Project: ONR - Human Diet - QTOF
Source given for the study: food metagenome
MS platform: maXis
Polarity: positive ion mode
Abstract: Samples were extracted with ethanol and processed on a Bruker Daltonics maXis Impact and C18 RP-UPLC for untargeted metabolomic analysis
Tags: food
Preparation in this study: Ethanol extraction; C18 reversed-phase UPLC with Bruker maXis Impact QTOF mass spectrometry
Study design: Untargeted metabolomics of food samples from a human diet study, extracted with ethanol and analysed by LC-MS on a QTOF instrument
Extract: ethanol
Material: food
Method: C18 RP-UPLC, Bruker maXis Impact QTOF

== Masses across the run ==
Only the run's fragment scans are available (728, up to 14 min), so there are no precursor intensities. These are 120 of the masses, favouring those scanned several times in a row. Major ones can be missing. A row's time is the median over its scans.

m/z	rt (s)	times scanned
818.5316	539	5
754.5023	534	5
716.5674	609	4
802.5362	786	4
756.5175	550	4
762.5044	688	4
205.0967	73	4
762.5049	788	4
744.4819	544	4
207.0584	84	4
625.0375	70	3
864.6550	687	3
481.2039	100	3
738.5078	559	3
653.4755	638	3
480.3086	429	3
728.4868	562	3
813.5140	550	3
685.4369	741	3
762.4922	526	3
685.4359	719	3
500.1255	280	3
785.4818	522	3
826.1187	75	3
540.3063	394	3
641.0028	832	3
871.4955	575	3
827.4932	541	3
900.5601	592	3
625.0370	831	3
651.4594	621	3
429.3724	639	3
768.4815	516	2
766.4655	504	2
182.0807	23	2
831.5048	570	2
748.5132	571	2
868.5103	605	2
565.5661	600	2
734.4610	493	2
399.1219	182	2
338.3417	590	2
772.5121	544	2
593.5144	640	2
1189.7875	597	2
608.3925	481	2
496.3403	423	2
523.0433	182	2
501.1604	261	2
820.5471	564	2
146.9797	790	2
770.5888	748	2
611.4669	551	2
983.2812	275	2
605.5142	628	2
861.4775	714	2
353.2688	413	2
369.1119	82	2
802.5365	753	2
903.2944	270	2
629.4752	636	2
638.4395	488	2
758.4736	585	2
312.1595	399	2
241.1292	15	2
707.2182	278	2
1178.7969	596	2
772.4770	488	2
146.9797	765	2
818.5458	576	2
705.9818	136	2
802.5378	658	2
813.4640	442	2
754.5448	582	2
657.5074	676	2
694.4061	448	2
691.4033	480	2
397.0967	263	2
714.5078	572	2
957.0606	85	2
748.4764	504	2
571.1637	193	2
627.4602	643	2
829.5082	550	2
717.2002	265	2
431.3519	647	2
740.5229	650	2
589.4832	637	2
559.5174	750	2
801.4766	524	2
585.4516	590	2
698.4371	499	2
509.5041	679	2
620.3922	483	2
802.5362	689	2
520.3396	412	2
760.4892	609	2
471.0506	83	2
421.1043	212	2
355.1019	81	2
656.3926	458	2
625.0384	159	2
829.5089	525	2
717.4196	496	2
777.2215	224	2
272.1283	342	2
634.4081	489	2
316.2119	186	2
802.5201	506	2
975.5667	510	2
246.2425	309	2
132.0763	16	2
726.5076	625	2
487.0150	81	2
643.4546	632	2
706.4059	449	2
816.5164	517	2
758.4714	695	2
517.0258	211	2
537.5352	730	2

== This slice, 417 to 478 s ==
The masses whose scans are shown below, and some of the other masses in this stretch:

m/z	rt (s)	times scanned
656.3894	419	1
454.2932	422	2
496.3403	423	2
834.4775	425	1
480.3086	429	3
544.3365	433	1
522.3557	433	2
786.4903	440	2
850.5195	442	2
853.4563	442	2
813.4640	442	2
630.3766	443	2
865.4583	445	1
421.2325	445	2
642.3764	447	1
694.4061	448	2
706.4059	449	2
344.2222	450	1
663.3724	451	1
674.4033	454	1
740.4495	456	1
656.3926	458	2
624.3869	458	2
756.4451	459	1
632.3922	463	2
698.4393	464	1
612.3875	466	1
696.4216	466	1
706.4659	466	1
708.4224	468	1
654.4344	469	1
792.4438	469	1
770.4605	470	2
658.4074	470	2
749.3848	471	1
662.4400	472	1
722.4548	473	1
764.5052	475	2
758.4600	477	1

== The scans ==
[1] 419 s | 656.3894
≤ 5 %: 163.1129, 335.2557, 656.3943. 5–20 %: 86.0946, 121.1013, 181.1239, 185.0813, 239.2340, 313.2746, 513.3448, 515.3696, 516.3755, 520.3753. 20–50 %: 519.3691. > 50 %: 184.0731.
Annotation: Neutral losses: C2H8NO4P to 515.3696. By mass alone: 121.1013 C9H13+. No confident formula. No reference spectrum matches.

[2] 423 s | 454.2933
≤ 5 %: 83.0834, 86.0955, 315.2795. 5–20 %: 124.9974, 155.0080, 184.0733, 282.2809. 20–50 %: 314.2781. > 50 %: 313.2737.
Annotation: Composition C21H45NO7P+; not identified further. (p = 1.00) Class: Glycerophospholipids.

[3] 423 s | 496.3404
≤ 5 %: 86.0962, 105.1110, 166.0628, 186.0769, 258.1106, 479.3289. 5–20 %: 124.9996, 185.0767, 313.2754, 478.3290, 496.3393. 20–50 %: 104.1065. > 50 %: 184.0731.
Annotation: Lipid: LPC 16:0 (C24H50NO7P, [M+H]+).

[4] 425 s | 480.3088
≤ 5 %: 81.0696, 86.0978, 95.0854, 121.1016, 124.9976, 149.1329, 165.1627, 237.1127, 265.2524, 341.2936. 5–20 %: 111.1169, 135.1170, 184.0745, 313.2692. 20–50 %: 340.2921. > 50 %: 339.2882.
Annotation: Composition C23H47NO7P+; not identified further. (p = 1.00) Class: Glycerophospholipids.

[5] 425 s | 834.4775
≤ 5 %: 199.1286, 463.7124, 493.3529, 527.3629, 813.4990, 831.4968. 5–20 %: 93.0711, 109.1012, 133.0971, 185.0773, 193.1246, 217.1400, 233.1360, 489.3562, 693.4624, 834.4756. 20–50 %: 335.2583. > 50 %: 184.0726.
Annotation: By mass alone: 133.0971 C5H13N2O2+, 109.1012 C8H13+. No confident formula. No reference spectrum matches.

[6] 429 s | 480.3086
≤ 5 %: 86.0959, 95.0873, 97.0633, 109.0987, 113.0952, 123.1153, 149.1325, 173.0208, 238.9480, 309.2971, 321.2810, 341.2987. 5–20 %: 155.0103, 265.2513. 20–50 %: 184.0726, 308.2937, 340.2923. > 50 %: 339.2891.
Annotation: Composition C23H47NO7P+; not identified further. (p = 1.00) Class: Glycerophospholipids.

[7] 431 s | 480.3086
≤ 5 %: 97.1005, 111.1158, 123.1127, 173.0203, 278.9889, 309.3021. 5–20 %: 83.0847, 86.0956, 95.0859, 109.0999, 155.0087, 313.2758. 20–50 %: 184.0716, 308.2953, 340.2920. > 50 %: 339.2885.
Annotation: Neutral losses: C2H8NO4P to 339.2885. Composition C23H47NO7P+; not identified further. (p = 0.93) Class: Glycerophospholipids. This scan alone may not settle the call.

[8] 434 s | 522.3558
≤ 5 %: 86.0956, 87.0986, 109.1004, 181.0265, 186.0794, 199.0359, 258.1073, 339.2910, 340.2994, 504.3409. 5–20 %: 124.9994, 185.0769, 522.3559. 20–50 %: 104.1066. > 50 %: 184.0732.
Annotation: Level 3: LPC 18:1 | C26H52NO7P | [M+H]+.

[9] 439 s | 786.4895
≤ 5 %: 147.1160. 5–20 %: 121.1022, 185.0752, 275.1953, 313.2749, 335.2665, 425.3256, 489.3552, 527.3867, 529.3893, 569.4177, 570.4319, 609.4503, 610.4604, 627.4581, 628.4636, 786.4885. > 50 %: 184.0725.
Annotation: Tentatively the lipid PS 35:4;O (C41H72NO11P, [M+H]+). (p = 0.58)

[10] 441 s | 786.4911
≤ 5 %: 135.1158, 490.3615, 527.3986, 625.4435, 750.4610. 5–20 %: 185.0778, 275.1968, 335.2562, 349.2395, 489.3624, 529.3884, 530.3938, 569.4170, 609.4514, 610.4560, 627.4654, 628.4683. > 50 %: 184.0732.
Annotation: Neutral losses: C6H8O6 to 610.4560. Tentatively the lipid PS 35:4;O (C41H72NO11P, [M+H]+). (p = 0.57)

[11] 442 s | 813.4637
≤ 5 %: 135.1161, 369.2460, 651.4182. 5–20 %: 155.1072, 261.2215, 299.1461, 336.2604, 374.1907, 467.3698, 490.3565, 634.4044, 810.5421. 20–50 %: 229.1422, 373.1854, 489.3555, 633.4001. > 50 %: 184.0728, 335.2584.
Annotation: Neutral losses: C6H12O6 to 633.4001, C12H20O10 to 489.3555. No confident formula. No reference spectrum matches.

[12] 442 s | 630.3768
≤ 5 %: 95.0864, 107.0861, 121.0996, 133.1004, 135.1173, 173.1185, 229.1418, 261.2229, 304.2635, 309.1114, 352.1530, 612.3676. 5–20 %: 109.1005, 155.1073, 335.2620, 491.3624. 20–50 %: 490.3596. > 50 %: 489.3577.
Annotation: Neutral losses: C2H8NO4P to 489.3577. By mass alone: 109.1005 C8H13+. No confident formula. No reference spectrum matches.

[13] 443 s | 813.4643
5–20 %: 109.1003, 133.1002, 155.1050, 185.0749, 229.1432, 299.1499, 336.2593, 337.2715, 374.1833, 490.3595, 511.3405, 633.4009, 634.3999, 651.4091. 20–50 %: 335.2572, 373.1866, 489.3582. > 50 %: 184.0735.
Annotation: Neutral losses: C6H12O6 to 633.4009, C12H20O10 to 489.3582. By mass alone: 133.1002 C10H13+, 109.1003 C8H13+. No confident formula. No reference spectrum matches.

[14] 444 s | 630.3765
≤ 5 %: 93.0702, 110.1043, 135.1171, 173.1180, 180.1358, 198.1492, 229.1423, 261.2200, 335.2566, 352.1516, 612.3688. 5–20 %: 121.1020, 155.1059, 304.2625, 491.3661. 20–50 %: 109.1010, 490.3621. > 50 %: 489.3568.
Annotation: Neutral losses: C2H8NO4P to 489.3568. By mass alone: 109.1010 C8H13+. Formula candidates: C39H52NO6+ 0.33. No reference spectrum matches.

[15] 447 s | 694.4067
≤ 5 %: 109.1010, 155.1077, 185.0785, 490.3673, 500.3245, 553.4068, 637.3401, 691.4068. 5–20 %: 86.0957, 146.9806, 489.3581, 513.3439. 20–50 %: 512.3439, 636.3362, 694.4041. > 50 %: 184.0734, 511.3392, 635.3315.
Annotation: Neutral losses: C3H9N to 635.3315. By mass alone: 86.0957 C5H12N+. No confident formula. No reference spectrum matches.

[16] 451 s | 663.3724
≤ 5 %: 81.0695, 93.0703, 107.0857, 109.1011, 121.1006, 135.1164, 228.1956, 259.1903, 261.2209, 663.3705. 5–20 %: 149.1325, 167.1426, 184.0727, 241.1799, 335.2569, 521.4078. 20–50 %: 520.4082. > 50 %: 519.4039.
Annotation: By mass alone: 167.1426 C11H19O+, 149.1325 C11H17+. No confident formula. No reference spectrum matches.

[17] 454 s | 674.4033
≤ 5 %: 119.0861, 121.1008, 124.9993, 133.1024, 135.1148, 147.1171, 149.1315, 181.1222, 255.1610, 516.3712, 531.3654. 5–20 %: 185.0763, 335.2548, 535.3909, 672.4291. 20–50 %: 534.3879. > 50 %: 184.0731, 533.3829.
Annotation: Neutral losses: C2H8NO4P to 533.3829. Ion formula probably C34H61NO10P+. (p = 0.80) Class: Glycerophospholipids.

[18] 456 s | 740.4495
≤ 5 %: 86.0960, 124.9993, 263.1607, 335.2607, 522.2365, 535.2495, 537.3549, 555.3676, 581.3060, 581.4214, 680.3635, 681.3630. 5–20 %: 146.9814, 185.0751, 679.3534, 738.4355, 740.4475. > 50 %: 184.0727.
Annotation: Ion formula probably C39H67NO10P+. (p = 0.72) Class: Glycerophospholipids.

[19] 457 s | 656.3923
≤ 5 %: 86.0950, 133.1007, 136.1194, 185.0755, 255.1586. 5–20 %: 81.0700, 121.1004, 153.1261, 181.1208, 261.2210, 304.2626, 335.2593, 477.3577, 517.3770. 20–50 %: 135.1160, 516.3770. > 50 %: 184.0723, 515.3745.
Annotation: Ion formula probably C34H59NO9P+. (p = 0.78)

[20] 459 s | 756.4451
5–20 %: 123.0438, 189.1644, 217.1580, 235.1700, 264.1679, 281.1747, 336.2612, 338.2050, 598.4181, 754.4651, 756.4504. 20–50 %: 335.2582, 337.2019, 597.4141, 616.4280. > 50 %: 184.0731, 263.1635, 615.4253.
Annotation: Neutral losses: C2H8NO4P to 615.4253. By mass alone: 123.0438 C7H7O2+. No confident formula. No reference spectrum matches.

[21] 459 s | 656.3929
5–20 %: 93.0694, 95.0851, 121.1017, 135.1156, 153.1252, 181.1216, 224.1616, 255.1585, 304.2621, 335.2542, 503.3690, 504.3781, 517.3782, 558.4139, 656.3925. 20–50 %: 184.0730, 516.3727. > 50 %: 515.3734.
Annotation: Neutral losses: C2H8NO4P to 515.3734. Ion formula probably C34H59NO9P+. (p = 0.78)

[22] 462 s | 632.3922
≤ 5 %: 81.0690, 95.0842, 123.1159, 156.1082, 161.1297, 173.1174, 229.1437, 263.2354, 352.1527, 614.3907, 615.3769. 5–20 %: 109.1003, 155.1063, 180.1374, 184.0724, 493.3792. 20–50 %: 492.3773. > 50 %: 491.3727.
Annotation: Composition C32H59NO9P+; not identified further. (p = 0.97) Class: Glycerophospholipids.

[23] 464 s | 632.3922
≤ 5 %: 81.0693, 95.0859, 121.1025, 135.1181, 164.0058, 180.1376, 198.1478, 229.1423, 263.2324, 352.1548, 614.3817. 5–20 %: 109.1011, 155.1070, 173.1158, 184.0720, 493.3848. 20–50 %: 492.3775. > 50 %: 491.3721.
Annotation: Composition C32H59NO9P+; not identified further. (p = 0.97) Class: Glycerophospholipids.

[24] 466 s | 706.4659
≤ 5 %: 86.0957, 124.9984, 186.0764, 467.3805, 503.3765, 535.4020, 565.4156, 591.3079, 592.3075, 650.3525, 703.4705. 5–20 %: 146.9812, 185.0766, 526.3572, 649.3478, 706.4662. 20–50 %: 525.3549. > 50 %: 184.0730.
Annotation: Ion formula probably C36H69NO10P+. (p = 0.72) Class: Glycerophospholipids.

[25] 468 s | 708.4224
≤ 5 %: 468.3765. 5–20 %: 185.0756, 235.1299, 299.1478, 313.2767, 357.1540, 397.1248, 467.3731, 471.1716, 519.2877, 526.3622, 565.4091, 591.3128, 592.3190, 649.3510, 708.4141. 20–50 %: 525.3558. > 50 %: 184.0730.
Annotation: Tentatively the lipid PS O-32:7 (C38H62NO9P, [M+H]+). (p = 0.62)

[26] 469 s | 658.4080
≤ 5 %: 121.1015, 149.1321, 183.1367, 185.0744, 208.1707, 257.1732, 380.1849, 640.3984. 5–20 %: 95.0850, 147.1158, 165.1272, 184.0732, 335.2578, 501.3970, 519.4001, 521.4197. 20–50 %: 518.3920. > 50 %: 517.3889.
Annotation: Neutral losses: C2H8NO4P to 517.3889. Ion formula probably C34H61NO9P+. (p = 0.89) Class: Glycerophospholipids.

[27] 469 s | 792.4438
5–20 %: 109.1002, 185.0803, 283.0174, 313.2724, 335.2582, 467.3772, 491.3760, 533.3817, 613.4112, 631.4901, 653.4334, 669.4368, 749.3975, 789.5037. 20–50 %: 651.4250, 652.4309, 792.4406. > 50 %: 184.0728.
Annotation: Neutral losses: C2H8NO4P to 651.4250. By mass alone: 109.1002 C8H13+. No confident formula. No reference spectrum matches.

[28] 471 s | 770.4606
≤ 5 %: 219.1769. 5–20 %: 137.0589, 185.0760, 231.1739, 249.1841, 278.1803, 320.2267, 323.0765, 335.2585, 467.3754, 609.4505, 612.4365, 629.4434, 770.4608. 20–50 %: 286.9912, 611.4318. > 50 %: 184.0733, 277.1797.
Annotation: Ion formula probably C40H69NO11P+. (p = 0.67)

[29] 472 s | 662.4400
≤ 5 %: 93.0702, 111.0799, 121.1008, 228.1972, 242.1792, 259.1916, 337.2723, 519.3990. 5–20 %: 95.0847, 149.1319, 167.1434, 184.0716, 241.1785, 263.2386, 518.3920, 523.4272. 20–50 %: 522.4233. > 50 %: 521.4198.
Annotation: Neutral losses: C2H8NO4P to 521.4198. Ion formula probably C34H65NO9P+. (p = 0.75)

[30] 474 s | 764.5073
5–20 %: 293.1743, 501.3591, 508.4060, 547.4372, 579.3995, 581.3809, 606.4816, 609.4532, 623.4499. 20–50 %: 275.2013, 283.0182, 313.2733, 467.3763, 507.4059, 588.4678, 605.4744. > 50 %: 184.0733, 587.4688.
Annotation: No confident formula. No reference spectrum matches.

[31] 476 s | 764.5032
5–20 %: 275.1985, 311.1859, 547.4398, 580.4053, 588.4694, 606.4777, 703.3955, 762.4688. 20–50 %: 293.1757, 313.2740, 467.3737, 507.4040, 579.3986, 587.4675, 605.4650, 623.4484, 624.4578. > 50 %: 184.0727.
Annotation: No confident formula. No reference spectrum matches.

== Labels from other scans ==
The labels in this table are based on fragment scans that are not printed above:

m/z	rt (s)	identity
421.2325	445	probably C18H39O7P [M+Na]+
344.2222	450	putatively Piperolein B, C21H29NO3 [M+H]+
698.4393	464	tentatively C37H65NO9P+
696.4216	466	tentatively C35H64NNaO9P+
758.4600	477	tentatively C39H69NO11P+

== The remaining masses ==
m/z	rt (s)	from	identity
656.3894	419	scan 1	unknown
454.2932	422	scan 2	C21H45NO7P+
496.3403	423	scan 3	LPC 16:0, C24H50NO7P [M+H]+
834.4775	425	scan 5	unknown
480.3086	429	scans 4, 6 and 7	C23H47NO7P+
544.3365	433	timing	probably [M+Na]+ of the molecule that gives 522.3557 (LPC 18:1)
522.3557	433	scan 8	LPC 18:1, C26H52NO7P [M+H]+
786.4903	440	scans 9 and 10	tentatively PS 35:4;O, C41H72NO11P [M+H]+
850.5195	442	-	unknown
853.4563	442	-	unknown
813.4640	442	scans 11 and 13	unknown
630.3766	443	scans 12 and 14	unknown
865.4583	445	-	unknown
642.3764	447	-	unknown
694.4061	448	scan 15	unknown
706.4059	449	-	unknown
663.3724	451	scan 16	unknown
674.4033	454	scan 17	tentatively C34H61NO10P+
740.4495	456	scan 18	tentatively C39H67NO10P+
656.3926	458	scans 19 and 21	tentatively C34H59NO9P+
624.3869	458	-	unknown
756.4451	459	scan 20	unknown
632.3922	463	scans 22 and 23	C32H59NO9P+
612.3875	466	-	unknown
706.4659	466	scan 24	tentatively C36H69NO10P+
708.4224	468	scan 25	tentatively PS O-32:7, C38H62NO9P [M+H]+
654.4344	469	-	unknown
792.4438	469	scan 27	unknown
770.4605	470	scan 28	tentatively C40H69NO11P+
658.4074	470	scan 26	tentatively C34H61NO9P+
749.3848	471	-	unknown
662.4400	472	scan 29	tentatively C34H65NO9P+
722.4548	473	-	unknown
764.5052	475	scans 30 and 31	unknown

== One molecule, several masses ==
- At 433 s, 2 masses probably come from one molecule, LPC 18:1 (C26H52NO7P): 522.3557 [M+H]+ and 544.3365 [M+Na]+.